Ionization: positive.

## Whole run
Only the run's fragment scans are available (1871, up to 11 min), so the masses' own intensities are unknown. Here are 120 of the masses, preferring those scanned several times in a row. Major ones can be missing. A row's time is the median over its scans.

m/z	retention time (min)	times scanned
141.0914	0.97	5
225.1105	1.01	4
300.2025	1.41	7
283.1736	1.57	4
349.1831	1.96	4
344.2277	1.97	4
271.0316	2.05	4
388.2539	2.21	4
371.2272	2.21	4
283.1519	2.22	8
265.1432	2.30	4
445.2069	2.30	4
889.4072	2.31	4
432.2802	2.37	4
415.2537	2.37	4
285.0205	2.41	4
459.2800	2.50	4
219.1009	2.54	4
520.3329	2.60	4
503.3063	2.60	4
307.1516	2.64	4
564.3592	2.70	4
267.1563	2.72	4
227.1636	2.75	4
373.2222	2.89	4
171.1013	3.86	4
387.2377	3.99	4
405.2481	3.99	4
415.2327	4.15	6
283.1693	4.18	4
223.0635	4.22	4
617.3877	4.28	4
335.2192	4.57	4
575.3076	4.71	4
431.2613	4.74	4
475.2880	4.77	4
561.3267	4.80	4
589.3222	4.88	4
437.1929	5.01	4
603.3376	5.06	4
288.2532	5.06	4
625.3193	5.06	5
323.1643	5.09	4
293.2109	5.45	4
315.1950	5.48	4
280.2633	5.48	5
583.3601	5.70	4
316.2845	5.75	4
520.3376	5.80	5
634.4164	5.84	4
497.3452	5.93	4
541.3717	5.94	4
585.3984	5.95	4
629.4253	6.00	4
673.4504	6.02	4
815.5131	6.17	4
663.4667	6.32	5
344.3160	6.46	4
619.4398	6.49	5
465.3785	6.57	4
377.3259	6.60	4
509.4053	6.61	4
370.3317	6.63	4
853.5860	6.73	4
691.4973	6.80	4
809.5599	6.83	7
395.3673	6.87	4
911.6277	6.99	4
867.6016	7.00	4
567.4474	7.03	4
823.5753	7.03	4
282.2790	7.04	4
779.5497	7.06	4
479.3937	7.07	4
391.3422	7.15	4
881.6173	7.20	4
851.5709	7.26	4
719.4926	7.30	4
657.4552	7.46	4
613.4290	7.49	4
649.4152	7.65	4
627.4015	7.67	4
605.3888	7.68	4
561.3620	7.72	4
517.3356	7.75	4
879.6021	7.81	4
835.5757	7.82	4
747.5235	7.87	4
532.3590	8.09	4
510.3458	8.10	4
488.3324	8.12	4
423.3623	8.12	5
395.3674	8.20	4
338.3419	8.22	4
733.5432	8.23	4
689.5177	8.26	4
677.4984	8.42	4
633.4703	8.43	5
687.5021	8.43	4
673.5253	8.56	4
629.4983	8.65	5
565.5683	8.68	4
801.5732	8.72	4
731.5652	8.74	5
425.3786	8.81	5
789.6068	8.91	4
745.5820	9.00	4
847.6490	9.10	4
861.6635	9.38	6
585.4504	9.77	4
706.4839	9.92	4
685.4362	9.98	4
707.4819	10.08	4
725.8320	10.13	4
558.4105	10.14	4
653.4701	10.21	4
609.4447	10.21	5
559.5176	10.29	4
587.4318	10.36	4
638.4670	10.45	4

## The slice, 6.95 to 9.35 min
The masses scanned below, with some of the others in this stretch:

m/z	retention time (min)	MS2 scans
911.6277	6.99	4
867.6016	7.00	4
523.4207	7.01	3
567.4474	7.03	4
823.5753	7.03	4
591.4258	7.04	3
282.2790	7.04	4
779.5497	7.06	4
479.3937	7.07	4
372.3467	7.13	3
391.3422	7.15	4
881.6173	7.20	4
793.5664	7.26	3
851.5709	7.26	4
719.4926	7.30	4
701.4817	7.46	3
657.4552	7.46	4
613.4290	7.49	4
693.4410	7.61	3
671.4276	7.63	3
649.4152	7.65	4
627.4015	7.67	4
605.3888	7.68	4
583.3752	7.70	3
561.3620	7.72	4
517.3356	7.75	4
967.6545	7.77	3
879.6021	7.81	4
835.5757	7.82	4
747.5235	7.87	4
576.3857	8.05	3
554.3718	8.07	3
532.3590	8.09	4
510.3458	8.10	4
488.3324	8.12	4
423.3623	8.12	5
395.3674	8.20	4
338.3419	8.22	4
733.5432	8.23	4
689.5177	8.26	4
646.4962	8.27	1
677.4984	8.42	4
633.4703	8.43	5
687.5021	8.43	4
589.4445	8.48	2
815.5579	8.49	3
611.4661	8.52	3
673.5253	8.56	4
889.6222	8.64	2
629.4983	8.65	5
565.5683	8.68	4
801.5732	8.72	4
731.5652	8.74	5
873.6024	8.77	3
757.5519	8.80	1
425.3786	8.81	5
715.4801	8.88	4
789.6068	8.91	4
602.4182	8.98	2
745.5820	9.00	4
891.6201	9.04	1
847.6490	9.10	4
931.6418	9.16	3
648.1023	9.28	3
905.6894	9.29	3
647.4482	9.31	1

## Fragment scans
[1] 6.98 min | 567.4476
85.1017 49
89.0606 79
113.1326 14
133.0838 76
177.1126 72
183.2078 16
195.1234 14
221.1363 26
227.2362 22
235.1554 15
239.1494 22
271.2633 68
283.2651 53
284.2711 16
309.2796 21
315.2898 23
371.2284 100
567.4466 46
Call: C30H63O9+; most likely C30H62O9 as [M+H]+. No structure assigned. Confidence 0.88.
Ranked candidates for C30H62O9 [M+H]+:
- CCCCCCCCCCCCCCOCCOCCOCCOCCOCCOCCOCCOCCO (0.43)
- other (0.57)
Peak assignments:
- 85.1017 C6H13+
- 89.0606 C4H9O2+
- 113.1326 C8H17+
- 177.1126 C8H17O4+
- 195.1234 C8H19O5+
- 227.2362 C15H31O+
- 239.1494 C10H23O6+
- 271.2633 C17H35O2+
- 309.2796 C20H37O2+
- 315.2898 C19H39O3+
- 371.2284 C16H35O9+ (C14H28 lost)
- 567.4466 C30H63O9+ (precursor)

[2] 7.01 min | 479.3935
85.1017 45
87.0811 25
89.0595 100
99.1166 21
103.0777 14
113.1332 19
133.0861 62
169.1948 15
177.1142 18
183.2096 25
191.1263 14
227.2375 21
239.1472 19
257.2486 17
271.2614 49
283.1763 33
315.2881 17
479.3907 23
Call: C26H55O7+; most likely C26H54O7 as [M+H]+. No structure assigned. A better scan would help confirm this. Confidence 0.74.
Ranked candidates for C26H54O7 [M+H]+:
- 3,6,9,12,15,18-Hexaoxadotriacontan-1-ol, CCCCCCCCCCCCCCOCCOCCOCCOCCOCCOCCO (0.28)
- CCCCCCCCCCOCCOCCOCCOCCOCCOCCCCCCO (0.03)
- other (0.69)
Peak assignments:
- 85.1017 C6H13+
- 87.0811 C5H11O+
- 99.1166 C7H15+
- 113.1332 C8H17+
- 169.1948 C12H25+
- 183.2096 C13H27+
- 227.2375 C15H31O+
- 315.2881 C19H39O3+ (C7H16O4 lost)
- 479.3907 C26H55O7+ (precursor)

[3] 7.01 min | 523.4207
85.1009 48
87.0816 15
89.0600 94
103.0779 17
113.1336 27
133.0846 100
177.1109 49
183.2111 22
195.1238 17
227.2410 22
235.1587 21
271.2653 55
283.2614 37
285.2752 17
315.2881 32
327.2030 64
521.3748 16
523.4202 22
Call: Tentative composition C28H59O8+. A better scan would help confirm this.

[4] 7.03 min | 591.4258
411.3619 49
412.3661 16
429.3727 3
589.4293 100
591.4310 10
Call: C35H59O7+; most likely C35H58O7 as [M+H]+. No structure assigned. Much of the strong signal is not assigned to this ion.

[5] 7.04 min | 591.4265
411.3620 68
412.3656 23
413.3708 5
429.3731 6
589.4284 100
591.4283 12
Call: C35H59O7+; most likely C35H58O7 as [M+H]+. No structure assigned. Much of the strong signal is not assigned to this ion.

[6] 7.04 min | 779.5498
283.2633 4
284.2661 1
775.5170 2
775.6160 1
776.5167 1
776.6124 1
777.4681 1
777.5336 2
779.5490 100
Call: Tentative composition C39H80NaO13+. Another ion of the same compound would help confirm this.

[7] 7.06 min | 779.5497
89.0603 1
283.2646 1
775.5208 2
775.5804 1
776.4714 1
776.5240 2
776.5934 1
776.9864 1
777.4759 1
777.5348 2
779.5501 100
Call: Tentative composition C39H80NaO13+. Another ion of the same compound would help confirm this.

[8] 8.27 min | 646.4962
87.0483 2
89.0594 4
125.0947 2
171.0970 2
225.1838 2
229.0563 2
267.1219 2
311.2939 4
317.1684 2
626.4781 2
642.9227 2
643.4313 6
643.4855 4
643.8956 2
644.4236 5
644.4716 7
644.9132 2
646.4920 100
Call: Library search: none. No confident formula. Small ions: 89.0594 C4H9O2+. Often a marker: 89.0594 (polyethylene glycol unit); isomers are possible.

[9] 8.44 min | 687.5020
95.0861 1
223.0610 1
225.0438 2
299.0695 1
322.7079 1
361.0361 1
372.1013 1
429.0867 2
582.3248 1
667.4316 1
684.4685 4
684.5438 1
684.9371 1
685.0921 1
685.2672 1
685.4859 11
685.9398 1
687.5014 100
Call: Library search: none. No confident formula. Small ions: 95.0861 C7H11+.

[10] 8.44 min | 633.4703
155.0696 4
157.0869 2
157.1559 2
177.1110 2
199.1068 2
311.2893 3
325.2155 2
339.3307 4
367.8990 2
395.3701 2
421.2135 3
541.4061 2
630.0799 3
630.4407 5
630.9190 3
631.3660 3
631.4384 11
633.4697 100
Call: Tentative composition C38H65O7+. A better scan would help confirm this.

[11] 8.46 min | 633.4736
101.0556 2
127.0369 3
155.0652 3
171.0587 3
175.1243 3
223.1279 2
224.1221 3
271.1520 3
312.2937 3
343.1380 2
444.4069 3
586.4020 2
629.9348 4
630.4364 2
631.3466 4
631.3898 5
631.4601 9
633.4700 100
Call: Tentative composition C38H65O7+. A better scan would help confirm this.

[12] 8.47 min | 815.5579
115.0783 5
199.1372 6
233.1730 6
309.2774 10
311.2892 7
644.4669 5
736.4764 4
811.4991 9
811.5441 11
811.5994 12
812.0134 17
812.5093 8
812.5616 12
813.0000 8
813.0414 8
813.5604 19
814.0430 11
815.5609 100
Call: Tentative composition C42H82NNaO10P+. What was isolated is the M+1 isotope of that ion.

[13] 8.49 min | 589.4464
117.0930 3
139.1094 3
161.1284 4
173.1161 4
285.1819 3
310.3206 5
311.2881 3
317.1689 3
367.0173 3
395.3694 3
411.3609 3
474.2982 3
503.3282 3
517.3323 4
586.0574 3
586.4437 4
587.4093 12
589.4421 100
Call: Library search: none. No confident formula. Small ions: 161.1284 C7H17N2O2+.

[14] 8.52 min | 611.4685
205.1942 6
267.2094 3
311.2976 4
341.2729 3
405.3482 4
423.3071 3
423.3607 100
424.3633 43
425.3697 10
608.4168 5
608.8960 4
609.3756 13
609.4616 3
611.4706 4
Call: C39H63O5+; most likely C39H62O5 as [M+H]+. No structure assigned. Confidence 0.81. Class: Prenol lipids. A better scan would help confirm this.
Peak assignments:
- 205.1942 C15H25+
- 423.3607 C30H47O+ (C9H16O4 lost)
- 611.4706 C39H63O5+ (precursor)

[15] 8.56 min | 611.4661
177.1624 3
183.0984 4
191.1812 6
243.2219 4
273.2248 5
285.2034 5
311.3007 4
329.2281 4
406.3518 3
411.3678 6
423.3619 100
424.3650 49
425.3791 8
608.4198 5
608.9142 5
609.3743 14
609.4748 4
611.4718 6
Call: C39H63O5+; most likely C39H62O5 as [M+H]+. No structure assigned. A better scan would help confirm this. Confidence 0.81.
Peak assignments:
- 423.3619 C30H47O+ (C9H16O4 lost)
- 425.3791 C30H49O+ (C9H14O4 lost)
- 611.4718 C39H63O5+ (precursor)

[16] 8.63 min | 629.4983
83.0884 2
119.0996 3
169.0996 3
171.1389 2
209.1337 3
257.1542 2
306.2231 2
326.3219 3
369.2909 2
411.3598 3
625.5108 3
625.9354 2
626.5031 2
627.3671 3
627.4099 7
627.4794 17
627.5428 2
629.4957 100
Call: Tentative composition C36H69O8+.

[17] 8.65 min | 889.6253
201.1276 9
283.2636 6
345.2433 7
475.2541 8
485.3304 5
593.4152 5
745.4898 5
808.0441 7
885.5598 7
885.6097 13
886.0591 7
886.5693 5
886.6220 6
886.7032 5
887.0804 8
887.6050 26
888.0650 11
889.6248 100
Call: Tentative composition C46H90NaO14+. A better scan would help confirm this.

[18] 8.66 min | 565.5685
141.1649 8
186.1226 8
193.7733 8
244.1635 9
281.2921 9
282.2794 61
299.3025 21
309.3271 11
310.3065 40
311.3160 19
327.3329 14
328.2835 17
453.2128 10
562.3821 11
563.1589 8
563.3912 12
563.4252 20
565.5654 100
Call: Composition C36H73N2O2+; not identified further. A better scan would help confirm this.

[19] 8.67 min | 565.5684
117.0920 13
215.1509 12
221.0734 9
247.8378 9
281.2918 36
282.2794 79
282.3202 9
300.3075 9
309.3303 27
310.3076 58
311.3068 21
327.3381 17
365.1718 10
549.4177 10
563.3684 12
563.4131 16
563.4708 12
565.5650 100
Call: Composition C36H73N2O2+; not identified further. A better scan would help confirm this.

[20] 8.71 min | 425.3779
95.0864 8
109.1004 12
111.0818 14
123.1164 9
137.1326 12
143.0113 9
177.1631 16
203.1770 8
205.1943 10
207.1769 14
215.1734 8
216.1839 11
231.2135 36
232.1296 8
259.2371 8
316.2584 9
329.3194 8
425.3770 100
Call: Tentative composition C30H49O+.

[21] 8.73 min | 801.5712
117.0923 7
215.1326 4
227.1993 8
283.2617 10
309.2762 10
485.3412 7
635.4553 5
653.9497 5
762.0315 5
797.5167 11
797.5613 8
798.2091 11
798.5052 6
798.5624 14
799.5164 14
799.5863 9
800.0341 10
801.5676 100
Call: Tentative composition C42H82NaO12+. A better scan would help confirm this.

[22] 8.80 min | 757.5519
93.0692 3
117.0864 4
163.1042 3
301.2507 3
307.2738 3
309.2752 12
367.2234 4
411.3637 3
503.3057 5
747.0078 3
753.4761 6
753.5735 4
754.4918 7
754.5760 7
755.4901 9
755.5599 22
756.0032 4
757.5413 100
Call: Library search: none. No confident formula. Small ions: 93.0692 C7H9+.

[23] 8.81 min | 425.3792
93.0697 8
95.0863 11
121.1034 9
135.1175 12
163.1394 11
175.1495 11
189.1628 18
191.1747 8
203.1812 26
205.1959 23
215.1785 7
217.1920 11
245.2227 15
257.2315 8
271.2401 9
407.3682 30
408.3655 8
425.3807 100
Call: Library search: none. No confident formula. Precursor loses H2O to 407.3682. Small ions: 93.0697 C7H9+.

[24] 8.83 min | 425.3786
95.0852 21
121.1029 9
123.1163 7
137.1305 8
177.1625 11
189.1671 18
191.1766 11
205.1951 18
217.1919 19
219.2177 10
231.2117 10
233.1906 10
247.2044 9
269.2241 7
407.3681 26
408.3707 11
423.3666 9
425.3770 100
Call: Composition C30H49O+; not identified further.

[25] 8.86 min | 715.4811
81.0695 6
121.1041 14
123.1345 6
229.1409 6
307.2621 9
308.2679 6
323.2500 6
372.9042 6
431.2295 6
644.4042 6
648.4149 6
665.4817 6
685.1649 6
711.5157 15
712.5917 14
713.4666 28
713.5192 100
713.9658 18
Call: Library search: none. No confident formula. Small ions: 81.0695 C6H9+.

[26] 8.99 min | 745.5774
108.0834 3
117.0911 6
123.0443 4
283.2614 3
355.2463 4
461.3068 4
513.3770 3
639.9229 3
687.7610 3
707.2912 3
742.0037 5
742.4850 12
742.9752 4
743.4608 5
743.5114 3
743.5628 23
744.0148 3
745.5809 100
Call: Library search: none. No confident formula. Small ions: 123.0443 C7H7O2+, 117.0911 C6H13O2+.

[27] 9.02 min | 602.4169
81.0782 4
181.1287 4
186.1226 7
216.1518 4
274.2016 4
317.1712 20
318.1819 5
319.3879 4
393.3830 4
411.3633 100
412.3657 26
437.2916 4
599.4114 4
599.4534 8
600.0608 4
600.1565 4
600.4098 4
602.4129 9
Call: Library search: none. Formula candidates: C34H56N3O6+, score 0.09.

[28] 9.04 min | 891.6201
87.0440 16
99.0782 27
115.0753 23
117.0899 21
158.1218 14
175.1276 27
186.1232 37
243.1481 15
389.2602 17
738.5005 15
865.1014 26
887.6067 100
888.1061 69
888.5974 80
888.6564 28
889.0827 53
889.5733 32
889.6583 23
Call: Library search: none. No confident formula. Small ions: 115.0753 C6H11O2+, 87.0440 C4H7O2+.

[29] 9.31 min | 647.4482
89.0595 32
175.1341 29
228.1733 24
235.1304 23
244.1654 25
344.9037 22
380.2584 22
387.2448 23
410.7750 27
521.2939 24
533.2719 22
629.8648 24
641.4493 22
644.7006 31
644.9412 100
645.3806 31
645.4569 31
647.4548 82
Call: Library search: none. No confident formula. Small ions: 89.0595 C4H9O2+. Often a marker: 89.0595 (polyethylene glycol unit); isomers are possible.

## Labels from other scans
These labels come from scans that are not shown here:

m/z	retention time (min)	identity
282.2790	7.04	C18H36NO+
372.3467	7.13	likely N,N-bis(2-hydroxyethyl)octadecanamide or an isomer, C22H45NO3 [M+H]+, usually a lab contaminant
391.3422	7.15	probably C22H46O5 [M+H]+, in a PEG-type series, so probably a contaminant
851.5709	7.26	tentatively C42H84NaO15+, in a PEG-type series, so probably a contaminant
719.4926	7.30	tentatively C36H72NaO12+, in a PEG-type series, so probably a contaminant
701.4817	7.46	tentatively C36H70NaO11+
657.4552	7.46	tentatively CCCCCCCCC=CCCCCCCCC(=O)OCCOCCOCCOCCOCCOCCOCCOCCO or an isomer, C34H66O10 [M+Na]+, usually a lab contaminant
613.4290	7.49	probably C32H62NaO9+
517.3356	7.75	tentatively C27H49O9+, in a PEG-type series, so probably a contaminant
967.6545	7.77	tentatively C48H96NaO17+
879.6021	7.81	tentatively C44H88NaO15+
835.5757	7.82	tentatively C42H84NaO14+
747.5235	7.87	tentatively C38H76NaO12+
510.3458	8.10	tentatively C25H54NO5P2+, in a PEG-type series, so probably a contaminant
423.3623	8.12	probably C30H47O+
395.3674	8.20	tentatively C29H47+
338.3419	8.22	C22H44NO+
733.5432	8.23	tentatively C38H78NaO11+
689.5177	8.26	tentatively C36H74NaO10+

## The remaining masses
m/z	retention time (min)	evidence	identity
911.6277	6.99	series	probably an ethoxylated polymer, one of a series 44.026 Da apart in neutral mass
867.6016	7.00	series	probably an ethoxylated polymer, one of a series 44.026 Da apart in neutral mass
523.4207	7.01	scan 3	tentatively C28H59O8+, in a PEG-type series, so probably a contaminant
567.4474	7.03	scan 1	probably C30H62O9 [M+H]+, in a PEG-type series, so probably a contaminant
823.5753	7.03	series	probably an ethoxylated polymer, one of a series 44.026 Da apart in neutral mass
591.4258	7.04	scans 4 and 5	probably C35H58O7 [M+H]+ (the spectrum may be mixed)
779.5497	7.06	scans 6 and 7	tentatively C39H80NaO13+, in a PEG-type series, so probably a contaminant
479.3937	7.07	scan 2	probably C26H54O7 [M+H]+, in a PEG-type series, so probably a contaminant
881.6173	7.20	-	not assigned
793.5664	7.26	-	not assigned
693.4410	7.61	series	probably an ethoxylated polymer, one of a series 44.026 Da apart in neutral mass
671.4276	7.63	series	probably an ethoxylated polymer, one of a series 44.026 Da apart in neutral mass
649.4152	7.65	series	probably an ethoxylated polymer, one of a series 44.026 Da apart in neutral mass
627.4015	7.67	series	probably an ethoxylated polymer, one of a series 44.026 Da apart in neutral mass
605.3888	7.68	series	probably an ethoxylated polymer, one of a series 44.026 Da apart in neutral mass
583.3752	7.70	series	probably an ethoxylated polymer, one of a series 44.026 Da apart in neutral mass
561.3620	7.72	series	probably an ethoxylated polymer, one of a series 44.026 Da apart in neutral mass
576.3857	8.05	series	probably an ethoxylated polymer, one of a series 44.026 Da apart in neutral mass
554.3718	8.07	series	probably an ethoxylated polymer, one of a series 44.026 Da apart in neutral mass
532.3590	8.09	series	probably an ethoxylated polymer, one of a series 44.026 Da apart in neutral mass
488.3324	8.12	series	probably an ethoxylated polymer, one of a series 44.026 Da apart in neutral mass
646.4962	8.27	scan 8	not assigned
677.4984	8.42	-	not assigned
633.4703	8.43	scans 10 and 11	tentatively C38H65O7+
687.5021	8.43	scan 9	not assigned
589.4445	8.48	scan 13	not assigned
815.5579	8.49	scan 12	perhaps an isotope peak of C42H82NNaO10P+
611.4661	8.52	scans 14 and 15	probably C39H62O5 [M+H]+
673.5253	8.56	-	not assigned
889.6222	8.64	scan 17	tentatively C46H90NaO14+
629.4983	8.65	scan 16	tentatively C36H69O8+
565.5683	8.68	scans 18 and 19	probably C36H73N2O2+
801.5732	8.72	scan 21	tentatively C42H82NaO12+
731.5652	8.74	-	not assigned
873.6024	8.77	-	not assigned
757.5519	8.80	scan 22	not assigned
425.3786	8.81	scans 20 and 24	tentatively C30H49O+
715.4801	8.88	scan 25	not assigned
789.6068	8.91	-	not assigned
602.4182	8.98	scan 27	not assigned
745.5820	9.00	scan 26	not assigned
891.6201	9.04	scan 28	not assigned
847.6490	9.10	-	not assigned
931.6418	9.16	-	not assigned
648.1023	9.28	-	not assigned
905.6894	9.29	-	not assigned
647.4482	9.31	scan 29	not assigned